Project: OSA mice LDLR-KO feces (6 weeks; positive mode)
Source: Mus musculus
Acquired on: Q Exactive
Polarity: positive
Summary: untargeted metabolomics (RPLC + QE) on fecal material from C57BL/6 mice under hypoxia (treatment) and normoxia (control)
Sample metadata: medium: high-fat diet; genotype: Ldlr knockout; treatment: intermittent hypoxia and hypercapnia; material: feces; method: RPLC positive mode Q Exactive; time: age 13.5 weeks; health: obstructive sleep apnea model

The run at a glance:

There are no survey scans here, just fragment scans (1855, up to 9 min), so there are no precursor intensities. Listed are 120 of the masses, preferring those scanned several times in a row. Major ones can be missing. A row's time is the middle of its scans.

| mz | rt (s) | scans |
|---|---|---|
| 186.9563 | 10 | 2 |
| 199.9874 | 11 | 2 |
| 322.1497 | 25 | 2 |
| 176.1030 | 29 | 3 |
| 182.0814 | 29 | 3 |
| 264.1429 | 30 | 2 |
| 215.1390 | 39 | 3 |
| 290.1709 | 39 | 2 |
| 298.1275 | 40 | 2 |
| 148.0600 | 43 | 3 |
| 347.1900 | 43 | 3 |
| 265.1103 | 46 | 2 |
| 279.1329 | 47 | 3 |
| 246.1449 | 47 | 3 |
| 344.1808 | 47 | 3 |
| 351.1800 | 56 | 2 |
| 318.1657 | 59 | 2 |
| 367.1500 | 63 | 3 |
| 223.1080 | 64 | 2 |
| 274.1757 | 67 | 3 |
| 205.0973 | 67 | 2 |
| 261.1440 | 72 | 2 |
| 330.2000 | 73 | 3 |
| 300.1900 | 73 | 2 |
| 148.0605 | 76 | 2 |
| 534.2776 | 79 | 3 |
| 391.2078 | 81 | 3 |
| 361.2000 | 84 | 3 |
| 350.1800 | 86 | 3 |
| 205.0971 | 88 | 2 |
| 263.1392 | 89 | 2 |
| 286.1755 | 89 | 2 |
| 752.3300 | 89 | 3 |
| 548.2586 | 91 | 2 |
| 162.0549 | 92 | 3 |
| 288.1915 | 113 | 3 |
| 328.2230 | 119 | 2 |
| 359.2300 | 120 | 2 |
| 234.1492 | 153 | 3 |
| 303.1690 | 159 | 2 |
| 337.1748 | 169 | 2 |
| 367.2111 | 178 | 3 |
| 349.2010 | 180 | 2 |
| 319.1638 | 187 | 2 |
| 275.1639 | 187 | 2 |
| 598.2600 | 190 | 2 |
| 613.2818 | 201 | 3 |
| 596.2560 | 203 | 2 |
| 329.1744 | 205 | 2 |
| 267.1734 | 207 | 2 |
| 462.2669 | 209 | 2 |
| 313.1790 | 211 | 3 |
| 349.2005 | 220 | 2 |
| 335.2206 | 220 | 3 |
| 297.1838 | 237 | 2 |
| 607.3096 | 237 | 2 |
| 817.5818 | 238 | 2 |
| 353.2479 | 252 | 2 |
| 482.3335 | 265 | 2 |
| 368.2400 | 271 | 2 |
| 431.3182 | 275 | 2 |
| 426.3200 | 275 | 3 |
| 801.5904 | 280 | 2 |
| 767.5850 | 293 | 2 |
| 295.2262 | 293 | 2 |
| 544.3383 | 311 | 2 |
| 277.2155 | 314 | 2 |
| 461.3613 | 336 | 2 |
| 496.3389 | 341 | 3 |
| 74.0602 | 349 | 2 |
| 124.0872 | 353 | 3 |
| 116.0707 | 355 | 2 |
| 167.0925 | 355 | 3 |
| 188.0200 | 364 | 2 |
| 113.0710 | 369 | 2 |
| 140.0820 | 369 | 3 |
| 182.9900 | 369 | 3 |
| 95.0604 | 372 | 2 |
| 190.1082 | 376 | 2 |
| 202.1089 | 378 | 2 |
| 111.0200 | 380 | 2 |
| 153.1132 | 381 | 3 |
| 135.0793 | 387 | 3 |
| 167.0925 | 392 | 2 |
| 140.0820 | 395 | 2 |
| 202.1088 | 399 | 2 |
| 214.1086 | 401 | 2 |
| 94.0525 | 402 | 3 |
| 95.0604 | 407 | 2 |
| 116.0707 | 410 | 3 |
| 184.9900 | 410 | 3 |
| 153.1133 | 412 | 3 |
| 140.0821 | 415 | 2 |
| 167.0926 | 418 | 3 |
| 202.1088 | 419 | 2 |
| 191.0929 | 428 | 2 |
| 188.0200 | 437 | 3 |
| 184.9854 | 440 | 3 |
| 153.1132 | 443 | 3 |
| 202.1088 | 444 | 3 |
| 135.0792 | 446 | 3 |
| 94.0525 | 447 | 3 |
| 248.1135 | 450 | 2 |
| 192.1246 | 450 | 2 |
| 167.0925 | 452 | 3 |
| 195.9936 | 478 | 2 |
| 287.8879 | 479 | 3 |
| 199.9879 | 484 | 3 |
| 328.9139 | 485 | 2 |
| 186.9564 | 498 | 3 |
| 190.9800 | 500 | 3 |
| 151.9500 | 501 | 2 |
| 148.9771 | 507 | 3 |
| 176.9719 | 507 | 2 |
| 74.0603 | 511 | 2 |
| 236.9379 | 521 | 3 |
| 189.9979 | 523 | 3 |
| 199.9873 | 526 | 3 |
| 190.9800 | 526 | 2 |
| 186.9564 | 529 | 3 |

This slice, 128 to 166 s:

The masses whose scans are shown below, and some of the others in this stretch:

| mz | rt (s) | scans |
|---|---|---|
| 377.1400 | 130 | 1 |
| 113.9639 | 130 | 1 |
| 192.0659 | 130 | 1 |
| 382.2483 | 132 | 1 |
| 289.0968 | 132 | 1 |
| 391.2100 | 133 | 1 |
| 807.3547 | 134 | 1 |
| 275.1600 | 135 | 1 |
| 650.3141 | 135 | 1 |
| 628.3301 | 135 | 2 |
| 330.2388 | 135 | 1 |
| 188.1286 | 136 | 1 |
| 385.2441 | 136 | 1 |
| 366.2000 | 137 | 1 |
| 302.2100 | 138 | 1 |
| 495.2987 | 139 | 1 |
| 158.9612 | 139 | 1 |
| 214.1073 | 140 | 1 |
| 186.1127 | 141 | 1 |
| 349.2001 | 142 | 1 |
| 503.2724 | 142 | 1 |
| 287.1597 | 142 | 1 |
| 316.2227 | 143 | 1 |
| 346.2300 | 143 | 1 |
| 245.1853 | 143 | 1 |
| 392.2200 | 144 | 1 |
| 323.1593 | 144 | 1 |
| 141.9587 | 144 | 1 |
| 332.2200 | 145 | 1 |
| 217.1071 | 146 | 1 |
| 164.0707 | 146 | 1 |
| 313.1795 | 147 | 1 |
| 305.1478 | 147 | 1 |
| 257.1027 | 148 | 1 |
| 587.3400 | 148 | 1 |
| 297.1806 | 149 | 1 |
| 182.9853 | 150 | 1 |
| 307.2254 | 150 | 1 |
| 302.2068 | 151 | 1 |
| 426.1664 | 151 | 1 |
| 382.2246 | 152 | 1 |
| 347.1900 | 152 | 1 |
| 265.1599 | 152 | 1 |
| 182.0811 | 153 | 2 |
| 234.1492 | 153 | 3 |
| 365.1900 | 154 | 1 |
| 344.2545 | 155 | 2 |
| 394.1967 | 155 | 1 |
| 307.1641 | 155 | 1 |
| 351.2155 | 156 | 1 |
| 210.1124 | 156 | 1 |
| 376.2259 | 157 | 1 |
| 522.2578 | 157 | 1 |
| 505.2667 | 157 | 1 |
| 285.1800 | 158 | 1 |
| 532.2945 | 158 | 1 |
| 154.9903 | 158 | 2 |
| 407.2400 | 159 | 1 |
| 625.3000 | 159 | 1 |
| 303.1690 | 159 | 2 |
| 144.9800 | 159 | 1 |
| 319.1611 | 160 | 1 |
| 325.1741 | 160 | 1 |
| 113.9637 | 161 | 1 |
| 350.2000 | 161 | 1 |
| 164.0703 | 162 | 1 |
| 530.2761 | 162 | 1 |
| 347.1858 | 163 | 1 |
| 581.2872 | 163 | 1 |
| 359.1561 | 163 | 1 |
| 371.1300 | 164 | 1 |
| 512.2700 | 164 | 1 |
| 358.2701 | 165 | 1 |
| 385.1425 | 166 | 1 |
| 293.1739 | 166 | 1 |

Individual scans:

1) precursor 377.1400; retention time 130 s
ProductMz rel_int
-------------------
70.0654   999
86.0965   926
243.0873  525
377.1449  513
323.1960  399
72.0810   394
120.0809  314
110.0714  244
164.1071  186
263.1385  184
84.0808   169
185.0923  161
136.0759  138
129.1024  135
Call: By mass alone: 120.0809 C8H10N+, 86.0965 C5H12N+, 84.0808 C5H10N+, 72.0810 C4H10N+, 70.0654 C4H8N+. Often a marker: 120.0809 (phenylalanine immonium), 86.0965 (leucine or isoleucine immonium), 84.0808 (lysine or pipecolate immonium); isomers are possible.

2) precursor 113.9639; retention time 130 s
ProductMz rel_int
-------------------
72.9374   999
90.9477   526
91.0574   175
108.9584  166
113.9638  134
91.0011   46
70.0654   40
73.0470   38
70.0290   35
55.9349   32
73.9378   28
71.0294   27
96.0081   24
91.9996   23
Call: Probably not a sample metabolite as such: iron adduct ion, FeC2H4NO+.

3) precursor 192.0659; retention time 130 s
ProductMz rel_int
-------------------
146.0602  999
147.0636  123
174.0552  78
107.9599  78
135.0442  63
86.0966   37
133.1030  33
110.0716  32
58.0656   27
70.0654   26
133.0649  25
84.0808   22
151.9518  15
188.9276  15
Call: Tentatively 5-hydroxyindole-3-acetic acid, O=C(O)Cc1c[nH]c2ccc(O)cc12 (C10H9NO3, [M+H]+). Class: Indoles and derivatives.
Chance of each structure for C10H9NO3 [M+H]+:
- 5-hydroxyindole-3-acetic acid, O=C(O)Cc1c[nH]c2ccc(O)cc12, p=0.54
- (2-oxo-2,3-dihydro-1H-indol-3-yl)acetic acid, O=C(O)CC1C(O)=Nc2ccccc21, p=0.07
- other, p=0.39
Fragment ions:
- 135.0442 C8H7O2+
- 146.0602 C9H8NO+
- 174.0552 C10H8NO2+

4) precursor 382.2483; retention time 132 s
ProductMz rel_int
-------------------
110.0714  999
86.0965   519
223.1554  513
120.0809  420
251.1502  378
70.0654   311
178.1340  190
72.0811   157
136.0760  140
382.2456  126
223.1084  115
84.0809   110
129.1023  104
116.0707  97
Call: Tentatively CCC(C)C(NC(=O)C(Cc1cnc[nH]1)NC(=O)C(N)CC(C)C)C(=O)O or a related isomer (C18H31N5O4, [M+H]+).
Fragment ions:
- 70.0654 C4H8N+
- 72.0811 C4H10N+
- 84.0809 C5H10N+
- 86.0965 C5H12N+
- 110.0714 C5H8N3+
- 116.0707 C5H10NO2+
- 120.0809 C8H10N+
- 129.1023 C6H13N2O+
- 136.0760 C8H10NO+
- 178.1340 C10H16N3+
- 223.1084 C11H15N2O3+
- 223.1554 C11H19N4O+
- 251.1502 C12H19N4O2+
- 382.2456 precursor

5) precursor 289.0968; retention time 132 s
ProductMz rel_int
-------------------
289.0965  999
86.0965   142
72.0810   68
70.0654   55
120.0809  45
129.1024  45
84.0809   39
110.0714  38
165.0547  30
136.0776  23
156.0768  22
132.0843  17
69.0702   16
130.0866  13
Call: By mass alone: 120.0809 C8H10N+, 86.0965 C5H12N+, 84.0809 C5H10N+, 72.0810 C4H10N+, 70.0654 C4H8N+, 69.0702 C5H9+. Often a marker: 120.0809 (phenylalanine immonium), 86.0965 (leucine or isoleucine immonium), 84.0809 (lysine or pipecolate immonium); isomers are possible. Formula candidates: C10H17N4O4S+ 0.09.

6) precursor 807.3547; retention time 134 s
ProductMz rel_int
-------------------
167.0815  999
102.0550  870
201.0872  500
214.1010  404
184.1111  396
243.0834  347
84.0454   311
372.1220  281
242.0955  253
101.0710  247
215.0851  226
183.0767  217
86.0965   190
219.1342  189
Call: Ion C32H55N8O14S+, likely [M+H]+ of C32H54N8O14S; structure open.
Fragment ions:
- 84.0454 C4H6NO+
- 86.0965 C5H12N+
- 101.0710 C4H9N2O+
- 102.0550 C4H8NO2+
- 184.1111 C13H14N+
- 214.1010 C9H16N3OS+

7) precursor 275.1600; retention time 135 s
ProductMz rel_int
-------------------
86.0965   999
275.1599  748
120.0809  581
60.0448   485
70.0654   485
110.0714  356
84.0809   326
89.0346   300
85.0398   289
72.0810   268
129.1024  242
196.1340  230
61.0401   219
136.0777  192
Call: Ion C12H23N2O5+, likely [M+H]+ of C12H22N2O5; structure open.
Fragment ions:
- 60.0448 C2H6NO+
- 70.0654 C4H8N+
- 72.0810 C4H10N+
- 84.0809 C5H10N+
- 85.0398 C3H5N2O+
- 86.0965 C5H12N+
- 89.0346 C2H5N2O2+
- 120.0809 C8H10N+
- 129.1024 C6H13N2O+
- 196.1340 C11H18NO2+
- 275.1599 precursor

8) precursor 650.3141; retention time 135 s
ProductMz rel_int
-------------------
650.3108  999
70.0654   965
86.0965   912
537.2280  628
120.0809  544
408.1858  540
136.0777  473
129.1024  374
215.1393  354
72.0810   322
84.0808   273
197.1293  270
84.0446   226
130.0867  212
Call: By mass alone: 130.0867 C6H12NO2+, 120.0809 C8H10N+, 86.0965 C5H12N+, 84.0808 C5H10N+, 84.0446 C4H6NO+, 72.0810 C4H10N+, 70.0654 C4H8N+. Often a marker: 120.0809 (phenylalanine immonium), 86.0965 (leucine or isoleucine immonium), 84.0808 (lysine or pipecolate immonium); isomers are possible.

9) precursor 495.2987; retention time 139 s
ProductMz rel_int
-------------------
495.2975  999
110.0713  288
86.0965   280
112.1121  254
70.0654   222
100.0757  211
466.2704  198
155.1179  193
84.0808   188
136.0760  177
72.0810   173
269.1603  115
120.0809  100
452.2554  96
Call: Ion C28H39N4O4+, likely [M+H]+ of C28H38N4O4; structure open.
Chance of each structure for C28H38N4O4 [M+H]+:
- O=C1CC2NCCCNCCCCN(CCCN1)C(=O)CCc1ccc(O)c(c1)Oc1ccc2cc1 (in silico), p=0.17
- other, p=0.83
Fragment ions:
- 70.0654 C4H8N+
- 72.0810 C4H10N+
- 84.0808 C5H10N+
- 86.0965 C5H12N+
- 100.0757 C5H10NO+
- 110.0713 C5H8N3+
- 112.1121 C7H14N+
- 120.0809 C8H10N+
- 136.0760 C8H10NO+
- 155.1179 C8H15N2O+
- 269.1603 C12H21N4O3+
- 452.2554 C26H34N3O4+
- 466.2704 C27H36N3O4+
- 495.2975 precursor

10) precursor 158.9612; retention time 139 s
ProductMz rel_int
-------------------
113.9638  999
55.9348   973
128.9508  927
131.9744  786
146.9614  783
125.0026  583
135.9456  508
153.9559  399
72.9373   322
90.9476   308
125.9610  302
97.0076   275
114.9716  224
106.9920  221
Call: Likely inorganic or metal-containing ion.

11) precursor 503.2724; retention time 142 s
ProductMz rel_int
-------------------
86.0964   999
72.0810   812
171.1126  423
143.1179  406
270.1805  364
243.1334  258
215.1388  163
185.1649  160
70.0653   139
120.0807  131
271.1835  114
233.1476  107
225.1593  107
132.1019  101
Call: Tentative composition C22H39N4O9+.
Chance of each structure for C22H38N4O9 [M+H]+:
- CC(C)CC(N)C(=O)NC(CCC(=O)O)C(=O)NC(CCC(=O)O)C(=O)NC(CC(C)C)C(=O)O, p=0.13
- other, p=0.87
Fragment ions:
- 70.0653 C4H8N+
- 72.0810 C4H10N+
- 86.0964 C5H12N+
- 120.0807 C8H10N+
- 132.1019 C6H14NO2+
- 143.1179 C7H15N2O+
- 171.1126 C8H15N2O2+
- 185.1649 C10H21N2O+
- 215.1388 C10H19N2O3+
- 225.1593 C12H21N2O2+
- 243.1334 C11H19N2O4+
- 270.1805 C13H24N3O3+

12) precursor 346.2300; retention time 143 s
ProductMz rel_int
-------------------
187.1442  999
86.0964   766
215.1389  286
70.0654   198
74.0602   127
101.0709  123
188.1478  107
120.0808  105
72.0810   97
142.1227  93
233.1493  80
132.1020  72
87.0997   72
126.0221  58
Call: By mass alone: 120.0808 C8H10N+, 101.0709 C4H9N2O+, 86.0964 C5H12N+, 74.0602 C3H8NO+, 72.0810 C4H10N+, 70.0654 C4H8N+. Often a marker: 86.0964 (leucine or isoleucine immonium), 70.0654 (proline immonium); isomers are possible.

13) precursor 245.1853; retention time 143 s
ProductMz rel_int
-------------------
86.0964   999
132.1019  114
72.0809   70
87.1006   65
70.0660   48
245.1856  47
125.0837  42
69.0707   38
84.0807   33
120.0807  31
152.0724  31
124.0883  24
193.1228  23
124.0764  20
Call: Ion C12H25N2O3+, likely [M+H]+ of C12H24N2O3; structure open.
Chance of each structure for C12H24N2O3 [M+H]+:
- Isoleucylisoleucine, CCC(C)C(N)C(=O)NC(C(=O)O)C(C)CC, p=0.06
- Leucylleucine, CC(C)CC(N)C(=O)NC(CC(C)C)C(=O)O, p=0.05
- H-Leu-Ile-OH, CCC(C)C(NC(=O)C(N)CC(C)C)C(=O)O, p=0.05
- H-Ile-Leu-OH, CCC(C)C(N)C(=O)NC(CC(C)C)C(=O)O, p=0.04
- other, p=0.80
Fragment ions:
- 70.0660 C4H8N+
- 72.0809 C4H10N+
- 86.0964 C5H12N+
- 132.1019 C6H14NO2+
- 245.1856 precursor

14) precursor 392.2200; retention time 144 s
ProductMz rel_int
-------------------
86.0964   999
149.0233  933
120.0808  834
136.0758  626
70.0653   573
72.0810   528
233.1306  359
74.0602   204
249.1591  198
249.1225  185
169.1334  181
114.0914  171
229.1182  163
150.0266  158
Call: Tentatively Tyr-Pro-Ile, CCC(C)C(NC(=O)C1CCCN1C(=O)C(N)Cc1ccc(O)cc1)C(=O)O or a related isomer (C20H29N3O5, [M+H]+).
Chance of each structure for C20H29N3O5 [M+H]+:
- Tyr-Pro-Ile, CCC(C)C(NC(=O)C1CCCN1C(=O)C(N)Cc1ccc(O)cc1)C(=O)O, p=0.09
- Tyr-Pro-Leu, CC(C)CC(NC(=O)C1CCCN1C(=O)C(N)Cc1ccc(O)cc1)C(=O)O, p=0.04
- other, p=0.87
Fragment ions:
- 70.0653 C4H8N+
- 72.0810 C4H10N+
- 74.0602 C3H8NO+
- 86.0964 C5H12N+
- 114.0914 C6H12NO+
- 120.0808 C8H10N+
- 136.0758 C8H10NO+
- 149.0233 C8H5O3+
- 169.1334 C9H17N2O+
- 229.1182 C10H17N2O4+
- 249.1225 C13H17N2O3+
- 249.1591 C14H21N2O2+

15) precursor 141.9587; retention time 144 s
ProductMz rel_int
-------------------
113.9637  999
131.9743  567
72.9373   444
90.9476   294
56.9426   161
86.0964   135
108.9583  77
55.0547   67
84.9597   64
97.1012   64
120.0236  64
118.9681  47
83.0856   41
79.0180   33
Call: Likely inorganic or metal-containing ion.

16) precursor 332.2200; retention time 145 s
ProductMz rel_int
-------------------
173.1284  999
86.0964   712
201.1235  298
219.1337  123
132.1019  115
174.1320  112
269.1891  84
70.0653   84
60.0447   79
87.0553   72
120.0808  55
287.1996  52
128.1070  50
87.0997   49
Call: Ion C15H30N3O5+, likely [M+H]+ of C15H29N3O5; structure open.
Chance of each structure for C15H29N3O5 [M+H]+:
- Ile-Ser-Ile, CCC(C)C(N)C(=O)NC(CO)C(=O)NC(C(=O)O)C(C)CC, p=0.11
- Leu-Ser-Leu, CC(C)CC(N)C(=O)NC(CO)C(=O)NC(CC(C)C)C(=O)O, p=0.06
- Ile-Ser-Leu, CCC(C)C(N)C(=O)NC(CO)C(=O)NC(CC(C)C)C(=O)O, p=0.04
- Leu-Ser-Ile, CCC(C)C(NC(=O)C(CO)NC(=O)C(N)CC(C)C)C(=O)O, p=0.04
- other, p=0.75
Fragment ions:
- 60.0447 C2H6NO+
- 70.0653 C4H8N+
- 86.0964 C5H12N+
- 87.0553 C3H7N2O+
- 120.0808 C8H10N+
- 128.1070 C7H14NO+
- 132.1019 C6H14NO2+
- 173.1284 C8H17N2O2+
- 201.1235 C9H17N2O3+
- 219.1337 C9H19N2O4+

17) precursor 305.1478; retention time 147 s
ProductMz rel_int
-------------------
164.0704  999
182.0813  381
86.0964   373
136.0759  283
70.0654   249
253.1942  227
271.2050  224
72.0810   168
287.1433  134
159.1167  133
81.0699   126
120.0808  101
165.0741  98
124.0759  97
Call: By mass alone: 159.1167 C12H15+, 120.0808 C8H10N+, 86.0964 C5H12N+, 81.0699 C6H9+, 72.0810 C4H10N+, 70.0654 C4H8N+. Often a marker: 86.0964 (leucine or isoleucine immonium), 70.0654 (proline immonium); isomers are possible.

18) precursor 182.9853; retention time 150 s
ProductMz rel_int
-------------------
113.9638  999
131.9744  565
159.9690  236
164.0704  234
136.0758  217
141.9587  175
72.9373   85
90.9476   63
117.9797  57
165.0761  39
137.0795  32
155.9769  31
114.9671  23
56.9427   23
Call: Likely inorganic or metal-containing ion.

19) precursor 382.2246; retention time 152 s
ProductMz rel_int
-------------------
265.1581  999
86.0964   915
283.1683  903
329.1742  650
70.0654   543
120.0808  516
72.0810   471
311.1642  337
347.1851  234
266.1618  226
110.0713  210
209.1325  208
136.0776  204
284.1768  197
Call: Tentative composition C20H32NO6+. A better scan would help confirm this.
Fragment ions:
- 209.1325 C16H17+
- 265.1581 C19H21O+
- 283.1683 C19H23O2+
- 284.1768 C19H24O2+•
- 311.1642 C20H23O3+
- 329.1742 C20H25O4+
- 347.1851 C20H27O5+

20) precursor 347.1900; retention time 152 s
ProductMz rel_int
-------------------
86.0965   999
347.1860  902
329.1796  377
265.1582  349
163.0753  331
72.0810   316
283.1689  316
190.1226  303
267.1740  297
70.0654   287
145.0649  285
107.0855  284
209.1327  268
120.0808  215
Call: Losses from the precursor: H2O to 329.1796. By mass alone: 120.0808 C8H10N+, 107.0855 C8H11+, 86.0965 C5H12N+, 72.0810 C4H10N+, 70.0654 C4H8N+. Often a marker: 120.0808 (phenylalanine immonium), 86.0965 (leucine or isoleucine immonium), 70.0654 (proline immonium); isomers are possible. Formula candidates: C19H28N2O2P+ 0.11.

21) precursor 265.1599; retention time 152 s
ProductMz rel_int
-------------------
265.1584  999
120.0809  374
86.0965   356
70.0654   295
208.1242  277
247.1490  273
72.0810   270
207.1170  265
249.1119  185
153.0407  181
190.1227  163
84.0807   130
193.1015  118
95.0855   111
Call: Losses from the precursor: H2O to 247.1490. By mass alone: 95.0855 C7H11+, 86.0965 C5H12N+, 84.0807 C5H10N+, 72.0810 C4H10N+, 70.0654 C4H8N+. Often a marker: 86.0965 (leucine or isoleucine immonium), 84.0807 (lysine or pipecolate immonium), 70.0654 (proline immonium); isomers are possible.

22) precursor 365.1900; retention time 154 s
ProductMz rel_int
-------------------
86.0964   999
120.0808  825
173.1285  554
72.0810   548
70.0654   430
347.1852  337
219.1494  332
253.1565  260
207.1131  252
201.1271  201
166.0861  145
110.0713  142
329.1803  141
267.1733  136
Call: By mass alone: 120.0808 C8H10N+, 86.0964 C5H12N+, 72.0810 C4H10N+, 70.0654 C4H8N+. Often a marker: 120.0808 (phenylalanine immonium), 86.0964 (leucine or isoleucine immonium), 70.0654 (proline immonium); isomers are possible. Formula candidates: C19H29N2O3S+ 0.11.

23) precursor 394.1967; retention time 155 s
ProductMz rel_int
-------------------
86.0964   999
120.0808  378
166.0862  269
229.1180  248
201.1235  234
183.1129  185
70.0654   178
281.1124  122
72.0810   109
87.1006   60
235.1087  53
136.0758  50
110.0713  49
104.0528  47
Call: Ion C19H28N3O6+, likely [M+H]+ of C19H27N3O6; structure open.
Fragment ions:
- 70.0654 C4H8N+
- 72.0810 C4H10N+
- 86.0964 C5H12N+
- 110.0713 C5H8N3+
- 120.0808 C8H10N+
- 136.0758 C8H10NO+
- 166.0862 C9H12NO2+
- 183.1129 C9H15N2O2+
- 201.1235 C9H17N2O3+
- 229.1180 C10H17N2O4+
- 235.1087 C12H15N2O3+
- 281.1124 C13H17N2O5+

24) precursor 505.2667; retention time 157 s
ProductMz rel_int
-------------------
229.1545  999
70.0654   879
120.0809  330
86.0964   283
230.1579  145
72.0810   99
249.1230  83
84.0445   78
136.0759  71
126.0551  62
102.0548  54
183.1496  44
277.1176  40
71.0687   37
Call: Ion C25H37N4O7+, likely [M+H]+ of C25H36N4O7; structure open.
Fragment ions:
- 70.0654 C4H8N+
- 72.0810 C4H10N+
- 84.0445 C4H6NO+
- 86.0964 C5H12N+
- 102.0548 C4H8NO2+
- 120.0809 C8H10N+
- 126.0551 C6H8NO2+
- 136.0759 C8H10NO+
- 183.1496 C10H19N2O+
- 229.1545 C11H21N2O3+
- 249.1230 C13H17N2O3+

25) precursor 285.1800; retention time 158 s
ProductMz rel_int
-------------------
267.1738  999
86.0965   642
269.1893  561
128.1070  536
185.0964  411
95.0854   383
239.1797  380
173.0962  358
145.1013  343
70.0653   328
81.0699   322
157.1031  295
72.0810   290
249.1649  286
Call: By mass alone: 95.0854 C7H11+, 86.0965 C5H12N+, 81.0699 C6H9+, 72.0810 C4H10N+, 70.0653 C4H8N+. Often a marker: 86.0965 (leucine or isoleucine immonium), 70.0653 (proline immonium); isomers are possible.

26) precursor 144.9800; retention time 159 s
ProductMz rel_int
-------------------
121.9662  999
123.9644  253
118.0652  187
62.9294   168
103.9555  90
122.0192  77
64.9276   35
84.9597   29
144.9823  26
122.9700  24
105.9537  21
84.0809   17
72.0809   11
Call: Likely inorganic or metal-containing ion.

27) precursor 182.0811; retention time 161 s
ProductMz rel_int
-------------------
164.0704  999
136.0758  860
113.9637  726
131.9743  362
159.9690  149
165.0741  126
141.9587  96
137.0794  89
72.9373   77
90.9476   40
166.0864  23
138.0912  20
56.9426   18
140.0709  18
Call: Ion C9H12NO3+, likely [M+H]+ of C9H11NO3; structure open.
Fragment ions:
- 136.0758 C8H10NO+
- 164.0704 C9H10NO2+

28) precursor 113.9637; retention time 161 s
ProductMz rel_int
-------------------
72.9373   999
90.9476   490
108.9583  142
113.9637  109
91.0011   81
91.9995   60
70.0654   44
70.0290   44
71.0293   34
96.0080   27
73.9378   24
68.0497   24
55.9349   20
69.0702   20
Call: Probably not a sample metabolite as such: iron adduct ion, FeC2H4NO+.

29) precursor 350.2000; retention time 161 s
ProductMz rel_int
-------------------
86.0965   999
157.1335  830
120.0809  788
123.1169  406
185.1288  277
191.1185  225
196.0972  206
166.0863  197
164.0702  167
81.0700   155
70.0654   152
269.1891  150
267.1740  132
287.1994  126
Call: By mass alone: 123.1169 C9H15+, 120.0809 C8H10N+, 86.0965 C5H12N+, 81.0700 C6H9+, 70.0654 C4H8N+. Often a marker: 120.0809 (phenylalanine immonium), 86.0965 (leucine or isoleucine immonium), 70.0654 (proline immonium); isomers are possible.

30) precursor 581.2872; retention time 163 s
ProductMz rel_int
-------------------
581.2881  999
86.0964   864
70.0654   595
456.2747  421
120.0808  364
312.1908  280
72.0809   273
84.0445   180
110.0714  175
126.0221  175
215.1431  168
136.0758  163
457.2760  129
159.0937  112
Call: By mass alone: 120.0808 C8H10N+, 86.0964 C5H12N+, 84.0445 C4H6NO+, 72.0809 C4H10N+, 70.0654 C4H8N+. Often a marker: 120.0808 (phenylalanine immonium), 86.0964 (leucine or isoleucine immonium), 84.0445 (glutamate or glutamine fragment); isomers are possible.

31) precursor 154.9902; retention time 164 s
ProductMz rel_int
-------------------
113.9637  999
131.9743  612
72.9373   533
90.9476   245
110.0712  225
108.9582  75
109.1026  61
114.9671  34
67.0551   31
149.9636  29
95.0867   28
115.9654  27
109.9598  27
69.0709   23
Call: Likely inorganic or metal-containing ion.

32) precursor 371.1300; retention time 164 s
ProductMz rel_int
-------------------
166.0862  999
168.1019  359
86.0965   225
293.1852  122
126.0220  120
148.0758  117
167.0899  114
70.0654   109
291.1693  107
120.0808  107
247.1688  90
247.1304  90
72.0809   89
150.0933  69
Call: By mass alone: 120.0808 C8H10N+, 86.0965 C5H12N+, 72.0809 C4H10N+, 70.0654 C4H8N+. Often a marker: 86.0965 (leucine or isoleucine immonium); isomers are possible.

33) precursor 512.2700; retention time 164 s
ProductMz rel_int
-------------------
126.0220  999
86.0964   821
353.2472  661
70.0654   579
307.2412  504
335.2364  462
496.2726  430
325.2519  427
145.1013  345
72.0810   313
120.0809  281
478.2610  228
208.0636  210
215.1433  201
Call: Tentative composition C26H42NO7S+. This ion alone may not settle the call.
Fragment ions:
- 70.0654 C4H8N+
- 72.0810 C4H10N+
- 86.0964 C5H12N+
- 120.0809 C8H10N+
- 126.0220 C2H8NO3S+
- 145.1013 C11H13+
- 208.0636 C7H14NO4S+
- 215.1433 C15H19O+
- 307.2412 C23H31+
- 325.2519 C23H33O+
- 335.2364 C24H31O+
- 353.2472 C24H33O2+

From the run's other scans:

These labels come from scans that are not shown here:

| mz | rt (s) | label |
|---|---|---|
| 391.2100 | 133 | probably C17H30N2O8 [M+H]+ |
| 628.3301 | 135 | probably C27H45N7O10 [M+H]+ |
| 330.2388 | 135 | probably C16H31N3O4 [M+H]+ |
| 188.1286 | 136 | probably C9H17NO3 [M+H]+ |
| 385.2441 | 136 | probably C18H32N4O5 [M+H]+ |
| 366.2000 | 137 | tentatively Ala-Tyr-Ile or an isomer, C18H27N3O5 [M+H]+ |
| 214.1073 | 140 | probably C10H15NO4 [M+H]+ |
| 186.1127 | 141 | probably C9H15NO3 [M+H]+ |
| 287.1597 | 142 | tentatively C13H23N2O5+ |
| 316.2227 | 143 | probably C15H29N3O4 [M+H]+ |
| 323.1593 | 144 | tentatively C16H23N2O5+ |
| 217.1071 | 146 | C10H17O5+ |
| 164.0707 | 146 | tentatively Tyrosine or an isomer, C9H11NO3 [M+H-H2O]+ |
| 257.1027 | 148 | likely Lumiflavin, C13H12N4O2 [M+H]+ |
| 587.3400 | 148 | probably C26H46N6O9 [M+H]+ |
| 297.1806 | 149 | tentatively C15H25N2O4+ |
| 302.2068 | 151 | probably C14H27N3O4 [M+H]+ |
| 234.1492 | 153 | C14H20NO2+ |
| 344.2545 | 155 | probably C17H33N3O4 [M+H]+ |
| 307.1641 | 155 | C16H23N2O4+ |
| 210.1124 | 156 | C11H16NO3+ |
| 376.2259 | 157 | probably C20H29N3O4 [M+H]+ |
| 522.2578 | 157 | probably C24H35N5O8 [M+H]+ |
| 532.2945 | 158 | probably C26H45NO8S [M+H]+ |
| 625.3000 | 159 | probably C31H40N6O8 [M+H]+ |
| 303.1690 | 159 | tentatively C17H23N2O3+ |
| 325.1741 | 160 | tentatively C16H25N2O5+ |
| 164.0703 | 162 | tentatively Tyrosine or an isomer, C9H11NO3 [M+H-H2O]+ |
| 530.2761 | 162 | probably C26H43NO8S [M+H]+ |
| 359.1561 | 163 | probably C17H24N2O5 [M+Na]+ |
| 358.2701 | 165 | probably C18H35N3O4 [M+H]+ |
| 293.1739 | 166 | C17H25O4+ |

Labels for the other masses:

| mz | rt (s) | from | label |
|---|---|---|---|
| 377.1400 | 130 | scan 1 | unassigned |
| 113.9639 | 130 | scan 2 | probably an iron adduct ion |
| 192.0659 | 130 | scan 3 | tentatively 5-hydroxyindole-3-acetic acid, C10H9NO3 [M+H]+ |
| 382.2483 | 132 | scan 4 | tentatively CCC(C)C(NC(=O)C(Cc1cnc[nH]1)NC(=O)C(N)CC(C)C)C(=O)O or an isomer, C18H31N5O4 [M+H]+ |
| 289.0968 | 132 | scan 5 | unassigned |
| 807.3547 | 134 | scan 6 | probably C32H54N8O14S [M+H]+ |
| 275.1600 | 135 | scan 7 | probably C12H22N2O5 [M+H]+ |
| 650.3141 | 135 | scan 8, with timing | probably [M+Na]+ of the molecule that gives 628.3301 (C27H45N7O10) |
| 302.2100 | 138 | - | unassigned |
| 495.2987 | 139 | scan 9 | probably C28H38N4O4 [M+H]+ |
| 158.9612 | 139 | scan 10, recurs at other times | probably an inorganic or metal-containing ion (perhaps background, or a peak's tail) |
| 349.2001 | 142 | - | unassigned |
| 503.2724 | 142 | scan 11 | tentatively C22H39N4O9+ |
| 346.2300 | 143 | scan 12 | unassigned |
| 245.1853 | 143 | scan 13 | probably C12H24N2O3 [M+H]+ |
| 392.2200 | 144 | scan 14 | tentatively Tyr-Pro-Ile or an isomer, C20H29N3O5 [M+H]+ |
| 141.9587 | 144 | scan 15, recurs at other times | probably an inorganic or metal-containing ion (perhaps background, or a peak's tail) |
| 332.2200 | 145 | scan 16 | probably C15H29N3O5 [M+H]+ |
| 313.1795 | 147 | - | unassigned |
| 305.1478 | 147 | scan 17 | unassigned |
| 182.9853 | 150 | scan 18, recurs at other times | probably an inorganic or metal-containing ion (perhaps background, or a peak's tail) |
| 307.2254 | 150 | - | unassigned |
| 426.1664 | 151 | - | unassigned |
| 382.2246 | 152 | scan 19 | tentatively C20H32NO6+ |
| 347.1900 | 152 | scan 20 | unassigned |
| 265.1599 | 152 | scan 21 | unassigned |
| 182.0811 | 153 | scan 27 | probably C9H11NO3 [M+H]+ |
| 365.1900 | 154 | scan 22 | unassigned |
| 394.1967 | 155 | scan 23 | probably C19H27N3O6 [M+H]+ |
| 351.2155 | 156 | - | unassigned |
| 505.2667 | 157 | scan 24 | probably C25H36N4O7 [M+H]+ |
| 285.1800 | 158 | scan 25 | unassigned |
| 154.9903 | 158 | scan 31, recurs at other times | probably an inorganic or metal-containing ion (perhaps background, or a peak's tail) |
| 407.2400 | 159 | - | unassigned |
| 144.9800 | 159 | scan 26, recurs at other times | probably an inorganic or metal-containing ion (perhaps background, or a peak's tail) |
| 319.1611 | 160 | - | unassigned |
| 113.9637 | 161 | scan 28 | probably an iron adduct ion |
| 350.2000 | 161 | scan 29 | unassigned |
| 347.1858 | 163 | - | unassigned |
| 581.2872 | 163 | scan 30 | unassigned |
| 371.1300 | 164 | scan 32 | unassigned |
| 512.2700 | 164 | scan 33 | tentatively C26H42NO7S+ |
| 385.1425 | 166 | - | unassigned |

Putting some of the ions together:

- At 135 s, 2 masses probably come from one molecule, C27H45N7O10: 628.3301 [M+H]+ and 650.3141 [M+Na]+.